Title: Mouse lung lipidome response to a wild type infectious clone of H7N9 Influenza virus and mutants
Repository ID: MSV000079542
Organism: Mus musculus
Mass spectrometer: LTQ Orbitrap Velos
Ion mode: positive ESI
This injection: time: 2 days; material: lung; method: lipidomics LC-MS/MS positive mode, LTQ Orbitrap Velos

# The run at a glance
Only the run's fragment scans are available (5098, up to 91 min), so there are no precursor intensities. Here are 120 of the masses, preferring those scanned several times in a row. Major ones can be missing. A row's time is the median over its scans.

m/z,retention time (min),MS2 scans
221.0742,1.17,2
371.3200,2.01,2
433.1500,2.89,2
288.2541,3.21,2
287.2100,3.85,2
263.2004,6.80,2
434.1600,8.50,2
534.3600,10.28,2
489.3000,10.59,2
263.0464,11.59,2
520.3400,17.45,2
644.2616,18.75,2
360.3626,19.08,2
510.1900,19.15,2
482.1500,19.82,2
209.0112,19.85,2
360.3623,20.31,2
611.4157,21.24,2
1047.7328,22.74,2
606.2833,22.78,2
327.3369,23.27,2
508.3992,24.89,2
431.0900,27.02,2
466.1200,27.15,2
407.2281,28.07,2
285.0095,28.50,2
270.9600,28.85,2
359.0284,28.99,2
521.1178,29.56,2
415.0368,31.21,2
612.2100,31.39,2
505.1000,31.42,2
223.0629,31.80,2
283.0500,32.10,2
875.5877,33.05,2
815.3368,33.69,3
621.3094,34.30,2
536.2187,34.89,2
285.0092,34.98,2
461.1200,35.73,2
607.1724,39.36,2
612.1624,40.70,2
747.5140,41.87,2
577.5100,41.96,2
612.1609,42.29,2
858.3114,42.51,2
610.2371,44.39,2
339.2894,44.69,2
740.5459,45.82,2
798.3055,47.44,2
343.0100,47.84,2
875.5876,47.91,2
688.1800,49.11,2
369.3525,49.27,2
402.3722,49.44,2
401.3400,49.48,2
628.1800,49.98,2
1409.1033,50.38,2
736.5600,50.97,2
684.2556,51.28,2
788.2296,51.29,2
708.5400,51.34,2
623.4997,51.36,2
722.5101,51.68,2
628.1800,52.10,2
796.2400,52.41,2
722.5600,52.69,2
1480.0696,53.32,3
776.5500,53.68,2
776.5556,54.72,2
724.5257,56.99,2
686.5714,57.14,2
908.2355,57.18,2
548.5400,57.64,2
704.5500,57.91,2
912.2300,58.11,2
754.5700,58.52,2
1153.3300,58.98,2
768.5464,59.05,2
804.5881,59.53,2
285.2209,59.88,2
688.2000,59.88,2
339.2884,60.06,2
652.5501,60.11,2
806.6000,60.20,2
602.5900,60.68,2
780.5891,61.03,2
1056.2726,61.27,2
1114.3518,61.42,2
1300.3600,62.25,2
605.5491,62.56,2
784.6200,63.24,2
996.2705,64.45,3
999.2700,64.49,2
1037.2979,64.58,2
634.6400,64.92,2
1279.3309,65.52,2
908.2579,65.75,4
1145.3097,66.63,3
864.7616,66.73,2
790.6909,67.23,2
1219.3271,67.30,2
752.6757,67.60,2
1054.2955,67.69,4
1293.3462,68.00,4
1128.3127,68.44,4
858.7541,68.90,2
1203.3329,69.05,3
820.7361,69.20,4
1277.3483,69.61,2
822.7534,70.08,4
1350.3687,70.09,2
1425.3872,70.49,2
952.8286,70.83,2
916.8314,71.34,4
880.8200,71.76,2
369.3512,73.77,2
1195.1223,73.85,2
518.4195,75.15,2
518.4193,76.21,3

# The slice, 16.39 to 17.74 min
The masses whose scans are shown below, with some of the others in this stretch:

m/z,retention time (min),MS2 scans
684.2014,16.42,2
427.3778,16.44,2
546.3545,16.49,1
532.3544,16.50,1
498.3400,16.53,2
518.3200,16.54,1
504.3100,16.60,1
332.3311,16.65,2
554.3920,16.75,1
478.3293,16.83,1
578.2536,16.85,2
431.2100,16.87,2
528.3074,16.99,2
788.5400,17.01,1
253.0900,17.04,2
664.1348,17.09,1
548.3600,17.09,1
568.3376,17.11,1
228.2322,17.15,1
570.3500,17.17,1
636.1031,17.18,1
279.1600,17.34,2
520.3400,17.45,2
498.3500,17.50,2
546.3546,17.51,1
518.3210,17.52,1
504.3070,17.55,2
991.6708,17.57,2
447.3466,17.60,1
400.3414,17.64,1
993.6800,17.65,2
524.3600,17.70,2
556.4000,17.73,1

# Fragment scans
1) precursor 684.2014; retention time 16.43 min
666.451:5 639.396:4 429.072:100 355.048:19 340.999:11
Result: Likely siloxane background ion. A better scan would help confirm this.

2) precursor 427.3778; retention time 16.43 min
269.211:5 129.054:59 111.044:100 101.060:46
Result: Likely formula C26H50O4 ([M+H]+, ion C26H51O4+). Likely class: Fatty Acyls.
Peaks:
- m/z 101.060 C5H9O2+
- m/z 111.044 C6H7O2+
- m/z 129.054 C6H9O3+
- m/z 269.211 C16H29O3+
Candidates for C26H50O4 [M+H]+, with the chance of each:
- bis(8-methylnonyl) hexanedioate, CC(C)CCCCCCCOC(=O)CCCCC(=O)OCCCCCCCC(C)C (21%)
- didecyl hexanedioate, CCCCCCCCCCOC(=O)CCCCC(=O)OCCCCCCCCCC (8%)
- bis(5-methyl-2-propan-2-ylhexyl) hexanedioate, CC(C)CCC(COC(=O)CCCCC(=O)OCC(CCC(C)C)C(C)C)C(C)C (3%)
- something else (68%)

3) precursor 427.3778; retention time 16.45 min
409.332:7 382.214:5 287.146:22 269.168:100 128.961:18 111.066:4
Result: Composition C26H51O4+; not identified further. A better scan would help confirm this. Much of the strong signal is not assigned to this ion.

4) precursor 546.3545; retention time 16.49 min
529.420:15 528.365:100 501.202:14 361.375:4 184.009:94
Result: Composition C28H53NO7P+; not identified further. A better scan would help confirm this. Much of the strong signal is not assigned to this ion.

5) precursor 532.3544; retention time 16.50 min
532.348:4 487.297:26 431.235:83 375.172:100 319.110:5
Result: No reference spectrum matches. Tentative formulas, best first: C31H51NO4P+ 0.35. Neutral losses: C2H7N to 487.297.

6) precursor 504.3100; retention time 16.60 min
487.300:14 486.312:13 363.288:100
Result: lysophosphatidylethanolamine; LPE 20:3; C25H46NO7P; [M+H]+.
Peaks:
- m/z 363.288 C23H39O3+

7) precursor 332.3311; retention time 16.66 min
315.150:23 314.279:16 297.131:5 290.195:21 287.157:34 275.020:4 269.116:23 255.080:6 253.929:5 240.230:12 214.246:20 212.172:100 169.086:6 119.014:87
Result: Composition C23H42N+; not identified further. A better scan would help confirm this. Much of the strong signal is not assigned to this ion.

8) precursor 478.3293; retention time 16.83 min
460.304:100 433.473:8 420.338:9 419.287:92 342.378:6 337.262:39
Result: Ion formula probably C24H49NO6P+. This ion alone may not settle the call.

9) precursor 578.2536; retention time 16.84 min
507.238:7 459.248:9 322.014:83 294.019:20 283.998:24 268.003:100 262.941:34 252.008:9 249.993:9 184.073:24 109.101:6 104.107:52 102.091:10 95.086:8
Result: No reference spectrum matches. No confident formula. Fragments with one fitting formula: 109.101 C8H13+, 104.107 C5H14NO+, 95.086 C7H11+.

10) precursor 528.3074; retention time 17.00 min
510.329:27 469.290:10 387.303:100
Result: Composition C27H47NO7P+; not identified further. Likely class: Glycerophospholipids. A better scan would help confirm this.
Peaks:
- m/z 387.303 C22H44O3P+

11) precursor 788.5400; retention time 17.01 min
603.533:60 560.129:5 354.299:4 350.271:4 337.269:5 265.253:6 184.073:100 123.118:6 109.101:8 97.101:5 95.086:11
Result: Level 3: PS 36:2 | C42H78NO10P | [M+H]+.
Peaks:
- m/z 95.086 C7H11+
- m/z 97.101 C7H13+
- m/z 109.101 C8H13+
- m/z 265.253 C18H33O+
- m/z 354.299 C21H40NO3+
- m/z 603.533 C39H71O4+

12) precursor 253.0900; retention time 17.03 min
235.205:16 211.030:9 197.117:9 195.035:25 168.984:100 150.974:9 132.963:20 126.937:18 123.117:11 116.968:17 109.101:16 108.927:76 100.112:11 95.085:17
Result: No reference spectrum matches. No confident formula. Fragments with one fitting formula: 123.117 C9H15+, 109.101 C8H13+, 95.085 C7H11+.

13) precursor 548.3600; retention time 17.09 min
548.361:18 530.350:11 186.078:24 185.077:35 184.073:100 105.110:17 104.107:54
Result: Ion formula probably C28H53NO7P+. The selected precursor is its M+2 isotope peak.

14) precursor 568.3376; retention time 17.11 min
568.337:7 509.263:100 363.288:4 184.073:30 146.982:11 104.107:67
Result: Likely formula C28H52NO7P ([M+Na]+, ion C28H52NNaO7P+). Likely class: Glycerophospholipids.
Peaks:
- m/z 104.107 C5H14NO+
- m/z 146.982 C2H5NaO4P+
- m/z 509.263 C25H43NaO7P+ loss of C3H9N
- m/z 568.337 precursor

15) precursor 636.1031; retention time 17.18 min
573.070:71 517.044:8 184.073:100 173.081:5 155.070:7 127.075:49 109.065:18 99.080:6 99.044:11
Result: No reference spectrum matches. Tentative formulas, best first: C24H30NO15S2+ 0.13. Fragments with one fitting formula: 127.075 C7H11O2+.

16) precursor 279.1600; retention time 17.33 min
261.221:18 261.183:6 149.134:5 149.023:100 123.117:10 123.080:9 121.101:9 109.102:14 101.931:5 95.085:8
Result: Likely formula C16H22O4 ([M+H]+, ion C16H23O4+). Likely class: Benzene and substituted derivatives.
Peaks:
- m/z 95.085 C7H11+
- m/z 109.102 C8H13+
- m/z 121.101 C9H13+
- m/z 123.080 C8H11O+
- m/z 123.117 C9H15+
- m/z 149.023 C8H5O3+

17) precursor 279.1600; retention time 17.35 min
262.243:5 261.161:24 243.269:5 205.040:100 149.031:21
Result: Composition C16H23O4+; not identified further. A better scan would help confirm this. Much of the strong signal is not assigned to this ion.

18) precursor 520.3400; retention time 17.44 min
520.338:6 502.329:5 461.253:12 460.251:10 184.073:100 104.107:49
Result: Likely the lipid LPC 18:2 (C26H50NO7P, [M+H]+).
Peaks:
- m/z 104.107 C5H14NO+
- m/z 184.073 C5H15NO4P+
- m/z 502.329 C26H49NO6P+ loss of H2O
- m/z 520.338 precursor

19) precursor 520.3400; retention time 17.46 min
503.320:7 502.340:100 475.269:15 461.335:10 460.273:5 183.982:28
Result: Composition C26H51NO7P+; not identified further. A better scan would help confirm this. Much of the strong signal is not assigned to this ion.

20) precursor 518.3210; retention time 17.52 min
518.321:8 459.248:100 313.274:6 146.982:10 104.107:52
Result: [M+Na]+ of LPC 16:0, C24H50NO7P.
Peaks:
- m/z 104.107 C5H14NO+
- m/z 146.982 C2H5NaO4P+
- m/z 313.274 C19H37O3+
- m/z 459.248 C21H41NaO7P+ loss of C3H9N
- m/z 518.321 precursor

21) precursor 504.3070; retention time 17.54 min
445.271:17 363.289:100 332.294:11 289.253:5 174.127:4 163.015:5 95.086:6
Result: [M+H]+ of LPE 20:3, C25H46NO7P (rule-based lipid annotation). The chain is known only by its carbons and double bonds.
Peaks:
- m/z 95.086 C7H11+
- m/z 163.015 C5H8O4P+
- m/z 174.127 C12H16N+
- m/z 289.253 C20H33O+
- m/z 332.294 C22H38NO+
- m/z 363.289 C23H39O3+
- m/z 445.271 C23H42O6P+ loss of C2H5NO

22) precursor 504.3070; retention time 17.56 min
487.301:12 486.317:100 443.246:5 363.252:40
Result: Composition C25H47NO7P+; not identified further. A better scan would help confirm this. Much of the strong signal is not assigned to this ion.

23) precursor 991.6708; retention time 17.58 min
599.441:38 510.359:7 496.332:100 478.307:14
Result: Composition C48H101N2O14P2+; not identified further. A better scan would help confirm this.
Peaks:
- m/z 510.359 C32H48NO4+
- m/z 599.441 C29H64N2O8P+

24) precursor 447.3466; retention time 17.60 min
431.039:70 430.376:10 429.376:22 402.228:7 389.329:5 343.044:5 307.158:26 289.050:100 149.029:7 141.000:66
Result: Ion formula probably C28H47O4+. A better scan would help confirm this. Much of the strong signal is not assigned to this ion.

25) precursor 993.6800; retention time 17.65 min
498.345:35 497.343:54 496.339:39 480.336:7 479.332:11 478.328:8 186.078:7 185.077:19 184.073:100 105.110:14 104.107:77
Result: Ion formula probably C48H101N2O14P2+. The selected precursor is its M+2 isotope peak.

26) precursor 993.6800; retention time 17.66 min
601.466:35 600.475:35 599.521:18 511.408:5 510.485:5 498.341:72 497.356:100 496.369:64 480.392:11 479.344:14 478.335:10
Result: Ion formula probably C48H101N2O14P2+. The selected precursor is its M+2 isotope peak.

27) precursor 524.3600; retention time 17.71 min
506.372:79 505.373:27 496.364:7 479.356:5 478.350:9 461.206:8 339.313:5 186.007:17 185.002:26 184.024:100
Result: Ion formula probably C26H53NO7P+. The selected precursor is its M+2 isotope peak.

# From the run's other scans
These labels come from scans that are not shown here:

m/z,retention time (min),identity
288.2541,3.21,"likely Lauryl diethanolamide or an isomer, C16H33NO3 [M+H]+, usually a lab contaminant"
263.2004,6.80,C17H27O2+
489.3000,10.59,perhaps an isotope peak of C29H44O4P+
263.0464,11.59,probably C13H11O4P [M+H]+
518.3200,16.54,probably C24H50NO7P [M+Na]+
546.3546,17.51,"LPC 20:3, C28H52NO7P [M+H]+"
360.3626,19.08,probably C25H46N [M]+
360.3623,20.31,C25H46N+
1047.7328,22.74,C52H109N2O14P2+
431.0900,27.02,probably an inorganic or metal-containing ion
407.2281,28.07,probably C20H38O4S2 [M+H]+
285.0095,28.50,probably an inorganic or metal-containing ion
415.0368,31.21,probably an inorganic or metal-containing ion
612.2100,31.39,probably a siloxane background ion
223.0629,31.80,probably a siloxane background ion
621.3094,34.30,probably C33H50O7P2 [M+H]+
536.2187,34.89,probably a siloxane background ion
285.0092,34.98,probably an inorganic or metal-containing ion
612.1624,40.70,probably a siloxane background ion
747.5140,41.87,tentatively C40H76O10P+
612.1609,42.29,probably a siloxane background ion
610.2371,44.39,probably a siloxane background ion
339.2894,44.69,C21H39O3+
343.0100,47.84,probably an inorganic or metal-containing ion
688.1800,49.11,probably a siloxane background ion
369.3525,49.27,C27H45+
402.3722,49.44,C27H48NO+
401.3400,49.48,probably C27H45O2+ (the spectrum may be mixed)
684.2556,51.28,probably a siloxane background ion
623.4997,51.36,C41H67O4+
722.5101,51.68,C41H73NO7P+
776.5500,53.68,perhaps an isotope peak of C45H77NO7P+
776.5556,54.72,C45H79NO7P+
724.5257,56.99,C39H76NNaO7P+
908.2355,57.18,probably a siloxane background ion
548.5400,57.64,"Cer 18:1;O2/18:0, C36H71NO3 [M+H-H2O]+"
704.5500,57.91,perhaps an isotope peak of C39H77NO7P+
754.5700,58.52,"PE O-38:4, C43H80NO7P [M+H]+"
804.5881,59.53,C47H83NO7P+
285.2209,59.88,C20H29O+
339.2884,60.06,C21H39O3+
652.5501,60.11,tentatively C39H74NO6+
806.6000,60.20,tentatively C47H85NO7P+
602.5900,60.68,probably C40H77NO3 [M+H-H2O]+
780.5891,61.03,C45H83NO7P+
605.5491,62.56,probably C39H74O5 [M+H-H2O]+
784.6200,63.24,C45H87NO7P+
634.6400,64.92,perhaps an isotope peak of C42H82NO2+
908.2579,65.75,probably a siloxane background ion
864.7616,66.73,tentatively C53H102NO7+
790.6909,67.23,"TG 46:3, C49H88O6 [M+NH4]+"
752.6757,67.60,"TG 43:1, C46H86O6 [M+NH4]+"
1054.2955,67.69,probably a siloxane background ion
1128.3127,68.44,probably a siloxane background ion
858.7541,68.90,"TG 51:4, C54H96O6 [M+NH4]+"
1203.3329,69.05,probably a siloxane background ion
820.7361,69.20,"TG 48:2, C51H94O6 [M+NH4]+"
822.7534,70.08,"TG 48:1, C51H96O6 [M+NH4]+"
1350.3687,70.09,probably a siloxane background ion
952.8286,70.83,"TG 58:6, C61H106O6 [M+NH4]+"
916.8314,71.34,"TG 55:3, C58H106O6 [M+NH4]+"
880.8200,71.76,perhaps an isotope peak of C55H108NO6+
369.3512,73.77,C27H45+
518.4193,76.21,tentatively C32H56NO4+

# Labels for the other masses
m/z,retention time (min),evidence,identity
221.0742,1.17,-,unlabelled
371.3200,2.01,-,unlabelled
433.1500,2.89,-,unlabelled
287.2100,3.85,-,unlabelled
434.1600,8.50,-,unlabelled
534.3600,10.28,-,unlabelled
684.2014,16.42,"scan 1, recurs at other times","probably a siloxane background ion (perhaps background, or a peak's tail)"
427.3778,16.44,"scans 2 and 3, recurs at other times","probably C26H50O4 [M+H]+ (perhaps background, or a peak's tail)"
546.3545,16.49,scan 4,probably C28H53NO7P+ (the spectrum may be mixed)
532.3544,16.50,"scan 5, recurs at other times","unlabelled (perhaps background, or a peak's tail)"
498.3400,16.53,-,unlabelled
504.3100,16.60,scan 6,"LPE 20:3, C25H46NO7P [M+H]+"
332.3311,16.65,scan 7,probably C23H42N+ (the spectrum may be mixed)
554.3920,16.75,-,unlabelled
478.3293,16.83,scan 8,tentatively C24H49NO6P+
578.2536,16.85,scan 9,unlabelled
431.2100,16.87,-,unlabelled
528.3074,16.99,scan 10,probably C27H47NO7P+
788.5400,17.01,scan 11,"PS 36:2, C42H78NO10P [M+H]+"
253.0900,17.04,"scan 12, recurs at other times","unlabelled (perhaps background, or a peak's tail)"
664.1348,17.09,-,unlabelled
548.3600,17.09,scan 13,perhaps an isotope peak of C28H53NO7P+
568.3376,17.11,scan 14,probably C28H52NO7P [M+Na]+
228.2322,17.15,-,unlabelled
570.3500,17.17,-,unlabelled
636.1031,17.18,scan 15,unlabelled
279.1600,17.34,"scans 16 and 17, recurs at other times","probably C16H22O4 [M+H]+ (perhaps background, or a peak's tail)"
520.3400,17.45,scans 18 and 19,"likely LPC 18:2, C26H50NO7P [M+H]+"
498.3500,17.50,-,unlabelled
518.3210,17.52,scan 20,"LPC 16:0, C24H50NO7P [M+Na]+"
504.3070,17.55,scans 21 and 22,"LPE 20:3, C25H46NO7P [M+H]+"
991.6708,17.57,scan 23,probably C48H101N2O14P2+
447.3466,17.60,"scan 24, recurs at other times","tentatively C28H47O4+ (the spectrum may be mixed) (perhaps background, or a peak's tail)"
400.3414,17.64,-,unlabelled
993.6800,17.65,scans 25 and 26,perhaps an isotope peak of C48H101N2O14P2+
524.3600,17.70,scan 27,perhaps an isotope peak of C26H53NO7P+
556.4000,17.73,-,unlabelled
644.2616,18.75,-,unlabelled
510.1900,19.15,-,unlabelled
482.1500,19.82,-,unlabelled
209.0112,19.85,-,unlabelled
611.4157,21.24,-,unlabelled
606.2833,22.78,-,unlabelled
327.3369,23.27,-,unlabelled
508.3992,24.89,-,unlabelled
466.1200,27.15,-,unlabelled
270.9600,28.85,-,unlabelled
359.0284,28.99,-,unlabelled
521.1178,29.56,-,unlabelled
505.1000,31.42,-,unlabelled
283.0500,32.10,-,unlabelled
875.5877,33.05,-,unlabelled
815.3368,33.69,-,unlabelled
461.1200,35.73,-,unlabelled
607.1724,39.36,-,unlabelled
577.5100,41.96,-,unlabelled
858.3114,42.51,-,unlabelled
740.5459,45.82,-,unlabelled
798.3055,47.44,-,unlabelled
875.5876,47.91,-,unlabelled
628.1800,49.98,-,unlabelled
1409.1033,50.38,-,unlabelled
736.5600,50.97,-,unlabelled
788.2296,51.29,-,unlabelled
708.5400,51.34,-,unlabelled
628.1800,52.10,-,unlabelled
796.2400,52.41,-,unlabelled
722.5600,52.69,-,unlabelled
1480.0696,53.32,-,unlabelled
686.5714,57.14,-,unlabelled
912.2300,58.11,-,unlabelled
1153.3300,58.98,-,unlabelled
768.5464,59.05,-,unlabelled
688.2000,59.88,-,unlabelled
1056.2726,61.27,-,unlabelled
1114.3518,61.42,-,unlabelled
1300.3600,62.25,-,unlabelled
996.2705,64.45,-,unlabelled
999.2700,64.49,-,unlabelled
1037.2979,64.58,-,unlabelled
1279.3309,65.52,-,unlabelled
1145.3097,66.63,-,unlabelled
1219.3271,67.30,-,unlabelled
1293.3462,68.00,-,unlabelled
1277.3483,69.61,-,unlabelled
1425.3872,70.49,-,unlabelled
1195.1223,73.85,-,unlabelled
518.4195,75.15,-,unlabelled